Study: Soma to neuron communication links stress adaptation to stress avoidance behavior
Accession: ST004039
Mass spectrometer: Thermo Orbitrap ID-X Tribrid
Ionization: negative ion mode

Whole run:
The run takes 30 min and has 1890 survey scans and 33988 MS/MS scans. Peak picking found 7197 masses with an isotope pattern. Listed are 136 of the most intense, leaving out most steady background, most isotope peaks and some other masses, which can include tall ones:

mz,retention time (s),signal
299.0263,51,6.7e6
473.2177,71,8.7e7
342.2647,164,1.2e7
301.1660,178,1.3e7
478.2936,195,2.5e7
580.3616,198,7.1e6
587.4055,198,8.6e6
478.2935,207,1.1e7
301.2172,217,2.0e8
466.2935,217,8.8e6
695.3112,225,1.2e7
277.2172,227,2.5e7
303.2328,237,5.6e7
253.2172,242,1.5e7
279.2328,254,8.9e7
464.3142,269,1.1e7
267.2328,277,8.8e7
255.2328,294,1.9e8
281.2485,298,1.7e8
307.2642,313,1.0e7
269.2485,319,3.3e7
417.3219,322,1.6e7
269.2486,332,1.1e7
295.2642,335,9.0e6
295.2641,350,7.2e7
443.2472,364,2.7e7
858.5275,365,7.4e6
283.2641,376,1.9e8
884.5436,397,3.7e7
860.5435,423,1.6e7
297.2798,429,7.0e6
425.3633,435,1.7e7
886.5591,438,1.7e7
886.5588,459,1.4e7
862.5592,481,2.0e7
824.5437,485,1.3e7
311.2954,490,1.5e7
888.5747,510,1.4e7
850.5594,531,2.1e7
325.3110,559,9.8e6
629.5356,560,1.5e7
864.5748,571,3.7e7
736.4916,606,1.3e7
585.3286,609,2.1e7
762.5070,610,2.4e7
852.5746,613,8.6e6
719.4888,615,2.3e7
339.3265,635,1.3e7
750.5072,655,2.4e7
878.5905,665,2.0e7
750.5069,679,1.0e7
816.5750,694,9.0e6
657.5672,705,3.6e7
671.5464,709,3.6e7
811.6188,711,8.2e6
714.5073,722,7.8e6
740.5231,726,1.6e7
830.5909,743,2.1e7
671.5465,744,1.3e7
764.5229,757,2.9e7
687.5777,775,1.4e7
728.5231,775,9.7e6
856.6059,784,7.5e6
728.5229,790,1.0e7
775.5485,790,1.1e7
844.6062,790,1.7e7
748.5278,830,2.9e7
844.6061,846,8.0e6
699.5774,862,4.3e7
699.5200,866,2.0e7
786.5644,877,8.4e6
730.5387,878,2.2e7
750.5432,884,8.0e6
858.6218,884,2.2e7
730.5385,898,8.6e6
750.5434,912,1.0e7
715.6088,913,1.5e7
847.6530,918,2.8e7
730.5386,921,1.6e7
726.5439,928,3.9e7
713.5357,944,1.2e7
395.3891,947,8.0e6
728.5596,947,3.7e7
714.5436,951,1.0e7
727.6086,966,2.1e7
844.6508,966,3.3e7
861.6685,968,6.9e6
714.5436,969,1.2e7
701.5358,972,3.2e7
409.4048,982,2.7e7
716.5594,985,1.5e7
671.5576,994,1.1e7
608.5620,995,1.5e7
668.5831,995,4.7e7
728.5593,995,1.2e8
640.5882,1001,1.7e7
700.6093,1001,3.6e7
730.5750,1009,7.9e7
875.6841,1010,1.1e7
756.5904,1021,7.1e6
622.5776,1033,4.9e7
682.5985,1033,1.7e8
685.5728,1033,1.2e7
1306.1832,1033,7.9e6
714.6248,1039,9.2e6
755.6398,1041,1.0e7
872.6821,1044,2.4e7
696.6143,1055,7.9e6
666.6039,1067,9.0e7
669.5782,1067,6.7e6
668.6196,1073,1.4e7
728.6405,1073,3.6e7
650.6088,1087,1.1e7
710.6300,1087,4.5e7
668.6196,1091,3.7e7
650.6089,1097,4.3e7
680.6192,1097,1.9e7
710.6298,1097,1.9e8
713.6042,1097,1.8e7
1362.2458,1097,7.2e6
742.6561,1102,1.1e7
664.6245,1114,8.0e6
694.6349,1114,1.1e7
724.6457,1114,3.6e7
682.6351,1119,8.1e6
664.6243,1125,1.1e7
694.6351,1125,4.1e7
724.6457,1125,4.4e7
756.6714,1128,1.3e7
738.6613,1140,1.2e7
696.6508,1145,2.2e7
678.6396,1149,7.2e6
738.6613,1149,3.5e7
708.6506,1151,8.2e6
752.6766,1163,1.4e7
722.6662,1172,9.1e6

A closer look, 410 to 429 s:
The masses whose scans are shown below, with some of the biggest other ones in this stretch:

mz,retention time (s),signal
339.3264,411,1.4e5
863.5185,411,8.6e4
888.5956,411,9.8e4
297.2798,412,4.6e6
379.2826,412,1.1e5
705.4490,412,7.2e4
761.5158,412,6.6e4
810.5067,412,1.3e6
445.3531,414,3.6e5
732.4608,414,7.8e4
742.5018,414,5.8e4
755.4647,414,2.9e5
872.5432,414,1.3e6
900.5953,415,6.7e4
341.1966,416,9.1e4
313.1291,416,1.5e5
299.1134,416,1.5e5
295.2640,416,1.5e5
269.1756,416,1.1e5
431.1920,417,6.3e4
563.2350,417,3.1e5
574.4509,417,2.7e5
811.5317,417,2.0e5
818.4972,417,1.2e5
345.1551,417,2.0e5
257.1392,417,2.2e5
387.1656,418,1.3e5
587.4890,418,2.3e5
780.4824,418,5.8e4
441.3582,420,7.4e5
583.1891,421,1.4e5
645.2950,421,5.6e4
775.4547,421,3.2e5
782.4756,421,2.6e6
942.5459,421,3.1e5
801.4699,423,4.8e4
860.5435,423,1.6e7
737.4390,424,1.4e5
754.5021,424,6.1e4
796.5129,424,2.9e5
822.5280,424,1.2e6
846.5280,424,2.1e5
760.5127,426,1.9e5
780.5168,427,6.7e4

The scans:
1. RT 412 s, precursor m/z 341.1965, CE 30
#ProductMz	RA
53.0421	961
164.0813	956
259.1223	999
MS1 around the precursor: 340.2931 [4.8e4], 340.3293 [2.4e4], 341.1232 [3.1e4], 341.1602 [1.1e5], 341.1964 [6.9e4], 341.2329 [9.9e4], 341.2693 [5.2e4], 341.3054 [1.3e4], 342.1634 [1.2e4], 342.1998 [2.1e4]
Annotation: The ion is C18H29O6-. A better scan would help confirm this. The spectrum may be mixed.

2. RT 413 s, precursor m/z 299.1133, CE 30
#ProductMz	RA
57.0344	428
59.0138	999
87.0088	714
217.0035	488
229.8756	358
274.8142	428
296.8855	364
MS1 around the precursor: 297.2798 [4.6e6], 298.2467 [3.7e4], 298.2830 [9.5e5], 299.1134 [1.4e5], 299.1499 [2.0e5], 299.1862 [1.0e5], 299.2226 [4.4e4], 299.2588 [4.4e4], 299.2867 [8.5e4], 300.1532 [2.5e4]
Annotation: Ion formula probably C14H19O7-. A better scan would help confirm this. The spectrum may be mixed.
Assigned peaks:
57.0344 C3H5O-
59.0138 C2H3O2-
87.0088 C3H3O3-

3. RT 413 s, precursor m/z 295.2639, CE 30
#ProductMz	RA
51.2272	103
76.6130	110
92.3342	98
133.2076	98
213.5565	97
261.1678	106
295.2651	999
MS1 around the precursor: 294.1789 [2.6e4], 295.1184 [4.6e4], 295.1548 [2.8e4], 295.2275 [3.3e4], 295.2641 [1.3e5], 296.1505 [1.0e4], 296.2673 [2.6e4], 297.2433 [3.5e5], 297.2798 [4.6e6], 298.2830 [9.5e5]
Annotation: Ion formula probably C19H35O2-. A better scan would help confirm this.

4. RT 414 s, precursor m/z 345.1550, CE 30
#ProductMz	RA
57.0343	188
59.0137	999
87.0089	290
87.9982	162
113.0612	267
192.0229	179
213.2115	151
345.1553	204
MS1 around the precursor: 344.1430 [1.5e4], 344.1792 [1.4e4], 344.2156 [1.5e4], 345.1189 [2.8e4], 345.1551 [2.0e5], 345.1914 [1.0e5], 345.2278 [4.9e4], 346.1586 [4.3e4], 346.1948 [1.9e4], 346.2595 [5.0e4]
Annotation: The ion is C16H25O8-.
Assigned peaks:
57.0343 C3H5O-
59.0137 C2H3O2-
87.0089 C3H3O3-
113.0612 C6H9O2-
345.1553 precursor

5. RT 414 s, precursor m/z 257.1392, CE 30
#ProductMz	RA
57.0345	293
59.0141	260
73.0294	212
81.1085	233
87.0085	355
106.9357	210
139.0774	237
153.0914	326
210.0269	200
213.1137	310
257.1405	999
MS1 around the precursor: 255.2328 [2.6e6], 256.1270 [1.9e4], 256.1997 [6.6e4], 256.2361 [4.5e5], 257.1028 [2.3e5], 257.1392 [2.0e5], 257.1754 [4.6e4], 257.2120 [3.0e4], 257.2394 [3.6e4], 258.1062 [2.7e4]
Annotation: The ion is C13H21O5-.
Assigned peaks:
57.0345 C3H5O-
59.0141 C2H3O2- loss of C11H18O3
73.0294 C3H5O2- loss of C10H16O3
87.0085 C3H3O3- loss of C10H18O2
139.0774 C8H11O2- loss of C5H10O3
153.0914 C9H13O2- loss of C4H8O3
213.1137 C11H17O4- loss of C2H4O
257.1405 precursor

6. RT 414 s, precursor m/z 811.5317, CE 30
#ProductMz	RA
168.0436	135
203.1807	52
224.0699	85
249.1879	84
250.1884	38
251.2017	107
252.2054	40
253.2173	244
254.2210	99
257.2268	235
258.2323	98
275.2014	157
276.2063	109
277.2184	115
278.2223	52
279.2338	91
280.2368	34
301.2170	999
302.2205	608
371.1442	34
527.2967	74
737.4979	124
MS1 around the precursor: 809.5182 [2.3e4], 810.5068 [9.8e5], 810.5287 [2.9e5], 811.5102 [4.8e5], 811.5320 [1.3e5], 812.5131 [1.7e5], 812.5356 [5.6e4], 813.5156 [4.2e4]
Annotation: Ion formula probably C44H77NO10P-. The selected precursor is its M+1 isotope peak. The spectrum may be mixed.

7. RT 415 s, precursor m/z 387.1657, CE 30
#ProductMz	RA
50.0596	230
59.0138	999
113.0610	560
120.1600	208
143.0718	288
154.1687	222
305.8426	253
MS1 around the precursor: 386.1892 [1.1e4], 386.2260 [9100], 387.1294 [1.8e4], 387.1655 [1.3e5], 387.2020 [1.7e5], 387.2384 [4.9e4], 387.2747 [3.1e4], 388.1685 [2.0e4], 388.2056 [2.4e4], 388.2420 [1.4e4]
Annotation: The ion is C18H27O9-.
Assigned peaks:
59.0138 C2H3O2-
113.0610 C6H9O2-
143.0718 C7H11O3-

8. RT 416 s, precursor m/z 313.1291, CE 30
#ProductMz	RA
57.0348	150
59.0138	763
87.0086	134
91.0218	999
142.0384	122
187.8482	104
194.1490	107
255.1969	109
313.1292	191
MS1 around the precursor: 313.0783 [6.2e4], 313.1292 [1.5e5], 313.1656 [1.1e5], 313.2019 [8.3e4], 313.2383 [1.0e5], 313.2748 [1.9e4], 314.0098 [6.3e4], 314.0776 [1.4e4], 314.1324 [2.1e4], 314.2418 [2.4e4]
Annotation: The ion is C15H21O7-. Another ion of the same compound would help confirm this. The spectrum may be mixed.

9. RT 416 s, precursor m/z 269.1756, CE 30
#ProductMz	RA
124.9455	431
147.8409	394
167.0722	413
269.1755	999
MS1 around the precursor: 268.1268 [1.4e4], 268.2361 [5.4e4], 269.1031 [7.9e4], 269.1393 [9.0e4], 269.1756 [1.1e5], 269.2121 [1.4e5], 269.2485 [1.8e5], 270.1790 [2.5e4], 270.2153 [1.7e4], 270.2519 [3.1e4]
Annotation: Ion formula probably C15H25O4-. A better scan would help confirm this. The spectrum may be mixed.

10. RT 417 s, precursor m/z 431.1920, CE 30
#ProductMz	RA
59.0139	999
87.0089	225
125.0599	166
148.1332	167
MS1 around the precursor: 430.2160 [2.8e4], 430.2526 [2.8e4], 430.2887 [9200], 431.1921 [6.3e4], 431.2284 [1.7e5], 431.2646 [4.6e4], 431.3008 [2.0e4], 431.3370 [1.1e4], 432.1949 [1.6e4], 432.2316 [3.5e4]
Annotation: Ion formula probably C20H31O10-. The spectrum may be mixed.
Assigned peaks:
59.0139 C2H3O2-
87.0089 C3H3O3-
125.0599 C7H9O2-

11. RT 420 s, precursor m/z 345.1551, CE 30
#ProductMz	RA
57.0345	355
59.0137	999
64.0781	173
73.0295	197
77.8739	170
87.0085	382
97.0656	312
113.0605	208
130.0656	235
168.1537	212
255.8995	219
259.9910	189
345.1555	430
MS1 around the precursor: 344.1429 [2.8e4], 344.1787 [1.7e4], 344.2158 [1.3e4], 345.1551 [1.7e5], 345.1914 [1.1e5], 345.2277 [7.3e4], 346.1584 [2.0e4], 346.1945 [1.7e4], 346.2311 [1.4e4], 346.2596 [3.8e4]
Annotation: The ion is C16H25O8-.
Assigned peaks:
57.0345 C3H5O-
59.0137 C2H3O2-
73.0295 C3H5O2-
87.0085 C3H3O3-
97.0656 C6H9O-
113.0605 C6H9O2-
345.1555 precursor

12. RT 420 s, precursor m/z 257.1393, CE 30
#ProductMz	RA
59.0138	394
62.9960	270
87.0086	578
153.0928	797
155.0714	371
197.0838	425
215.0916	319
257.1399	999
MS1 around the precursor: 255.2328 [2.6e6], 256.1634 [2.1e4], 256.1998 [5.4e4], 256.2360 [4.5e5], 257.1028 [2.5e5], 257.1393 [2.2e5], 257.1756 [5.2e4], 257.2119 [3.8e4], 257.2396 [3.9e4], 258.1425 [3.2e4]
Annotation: The ion is C13H21O5-.
Assigned peaks:
59.0138 C2H3O2- loss of C11H18O3
87.0086 C3H3O3- loss of C10H18O2
153.0928 C9H13O2- loss of C4H8O3
155.0714 C8H11O3- loss of C5H10O2
215.0916 C10H15O5- loss of C3H6
257.1399 precursor

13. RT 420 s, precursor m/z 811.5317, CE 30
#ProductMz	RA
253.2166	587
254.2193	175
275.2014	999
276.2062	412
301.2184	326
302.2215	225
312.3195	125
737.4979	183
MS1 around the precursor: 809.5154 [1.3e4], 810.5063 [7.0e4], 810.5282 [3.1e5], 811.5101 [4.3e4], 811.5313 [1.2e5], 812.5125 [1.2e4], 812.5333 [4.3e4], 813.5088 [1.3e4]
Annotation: Ion formula probably C44H77NO10P-. Class: Glycerophospholipids. The selected precursor is its M+1 isotope peak.

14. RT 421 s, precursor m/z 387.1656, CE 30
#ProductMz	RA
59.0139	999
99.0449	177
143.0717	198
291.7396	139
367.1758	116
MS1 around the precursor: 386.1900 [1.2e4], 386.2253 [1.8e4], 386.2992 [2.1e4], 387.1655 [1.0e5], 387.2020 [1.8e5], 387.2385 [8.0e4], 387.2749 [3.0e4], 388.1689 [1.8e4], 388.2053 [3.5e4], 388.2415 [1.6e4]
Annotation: The ion is C18H27O9-.
Assigned peaks:
59.0139 C2H3O2-
99.0449 C5H7O2-
143.0717 C7H11O3-

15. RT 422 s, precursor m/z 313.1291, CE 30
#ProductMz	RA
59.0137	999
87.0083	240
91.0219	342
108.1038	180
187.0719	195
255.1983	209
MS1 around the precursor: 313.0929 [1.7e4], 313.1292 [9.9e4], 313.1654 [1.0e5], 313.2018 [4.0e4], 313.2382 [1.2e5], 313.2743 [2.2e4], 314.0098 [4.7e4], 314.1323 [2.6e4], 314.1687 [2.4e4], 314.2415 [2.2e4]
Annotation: The ion is C15H21O7-. Another ion of the same compound would help confirm this.
Assigned peaks:
59.0137 C2H3O2-
87.0083 C3H3O3-

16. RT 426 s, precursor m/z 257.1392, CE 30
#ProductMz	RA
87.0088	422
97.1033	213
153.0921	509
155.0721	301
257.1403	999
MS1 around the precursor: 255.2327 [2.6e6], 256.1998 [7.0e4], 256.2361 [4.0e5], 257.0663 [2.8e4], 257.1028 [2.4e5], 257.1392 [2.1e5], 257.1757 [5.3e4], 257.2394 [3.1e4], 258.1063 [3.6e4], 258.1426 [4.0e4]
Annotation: The ion is C13H21O5-.
Assigned peaks:
87.0088 C3H3O3- loss of C10H18O2
153.0921 C9H13O2- loss of C4H8O3
155.0721 C8H11O3- loss of C5H10O2
257.1403 precursor

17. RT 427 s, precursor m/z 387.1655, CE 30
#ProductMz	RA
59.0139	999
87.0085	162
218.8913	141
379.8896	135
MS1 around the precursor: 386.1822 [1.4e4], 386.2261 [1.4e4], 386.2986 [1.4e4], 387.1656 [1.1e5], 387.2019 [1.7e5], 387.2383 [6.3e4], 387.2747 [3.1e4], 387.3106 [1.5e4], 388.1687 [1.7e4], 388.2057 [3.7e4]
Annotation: The ion is C18H27O9-.
Assigned peaks:
59.0139 C2H3O2-
87.0085 C3H3O3-

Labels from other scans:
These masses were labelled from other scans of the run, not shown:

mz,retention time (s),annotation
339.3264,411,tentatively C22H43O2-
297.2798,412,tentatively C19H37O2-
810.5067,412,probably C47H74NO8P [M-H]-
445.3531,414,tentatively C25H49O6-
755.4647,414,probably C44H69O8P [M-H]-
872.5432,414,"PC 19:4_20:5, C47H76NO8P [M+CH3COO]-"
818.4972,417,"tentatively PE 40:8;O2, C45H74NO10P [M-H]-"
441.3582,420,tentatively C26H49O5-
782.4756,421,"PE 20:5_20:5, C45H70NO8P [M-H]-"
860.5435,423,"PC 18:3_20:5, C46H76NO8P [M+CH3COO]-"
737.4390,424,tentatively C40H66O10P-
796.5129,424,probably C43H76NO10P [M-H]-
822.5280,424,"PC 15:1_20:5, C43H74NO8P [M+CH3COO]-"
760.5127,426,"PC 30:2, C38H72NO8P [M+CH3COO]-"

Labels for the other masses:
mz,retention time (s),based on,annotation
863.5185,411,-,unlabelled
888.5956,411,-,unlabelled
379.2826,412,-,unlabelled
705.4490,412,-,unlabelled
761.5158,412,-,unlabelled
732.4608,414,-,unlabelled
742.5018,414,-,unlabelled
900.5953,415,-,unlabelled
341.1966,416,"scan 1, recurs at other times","probably C18H29O6- (the spectrum may be mixed) (perhaps background, or a peak's tail)"
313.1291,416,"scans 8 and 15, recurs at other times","probably C15H21O7- (the spectrum may be mixed) (perhaps background, or a peak's tail)"
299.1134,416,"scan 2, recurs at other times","tentatively C14H19O7- (the spectrum may be mixed) (perhaps background, or a peak's tail)"
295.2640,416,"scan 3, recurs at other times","tentatively C19H35O2- (perhaps background, or a peak's tail)"
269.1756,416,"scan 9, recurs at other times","tentatively C15H25O4- (the spectrum may be mixed) (perhaps background, or a peak's tail)"
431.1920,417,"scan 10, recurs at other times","tentatively C20H31O10- (the spectrum may be mixed) (perhaps background, or a peak's tail)"
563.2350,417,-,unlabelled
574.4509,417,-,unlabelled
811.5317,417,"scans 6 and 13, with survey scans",probably an isotope peak of 810.5284
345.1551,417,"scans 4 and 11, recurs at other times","C16H25O8- (perhaps background, or a peak's tail)"
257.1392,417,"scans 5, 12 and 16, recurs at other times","C13H21O5- (perhaps background, or a peak's tail)"
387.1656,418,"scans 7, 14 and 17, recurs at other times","C18H27O9- (perhaps background, or a peak's tail)"
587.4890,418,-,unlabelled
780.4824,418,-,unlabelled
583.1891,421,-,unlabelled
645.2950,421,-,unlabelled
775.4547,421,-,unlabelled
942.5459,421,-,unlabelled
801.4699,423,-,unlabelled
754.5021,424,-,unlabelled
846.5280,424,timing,probably [M+HCOO]- of the molecule that gives 860.5435 (PC 18:3_20:5)
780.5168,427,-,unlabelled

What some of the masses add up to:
- At 423 s, 2 masses probably come from one molecule, PC 18:3_20:5 (C46H76NO8P): 860.5435 [M+CH3COO]- and 846.5280 [M+HCOO]-.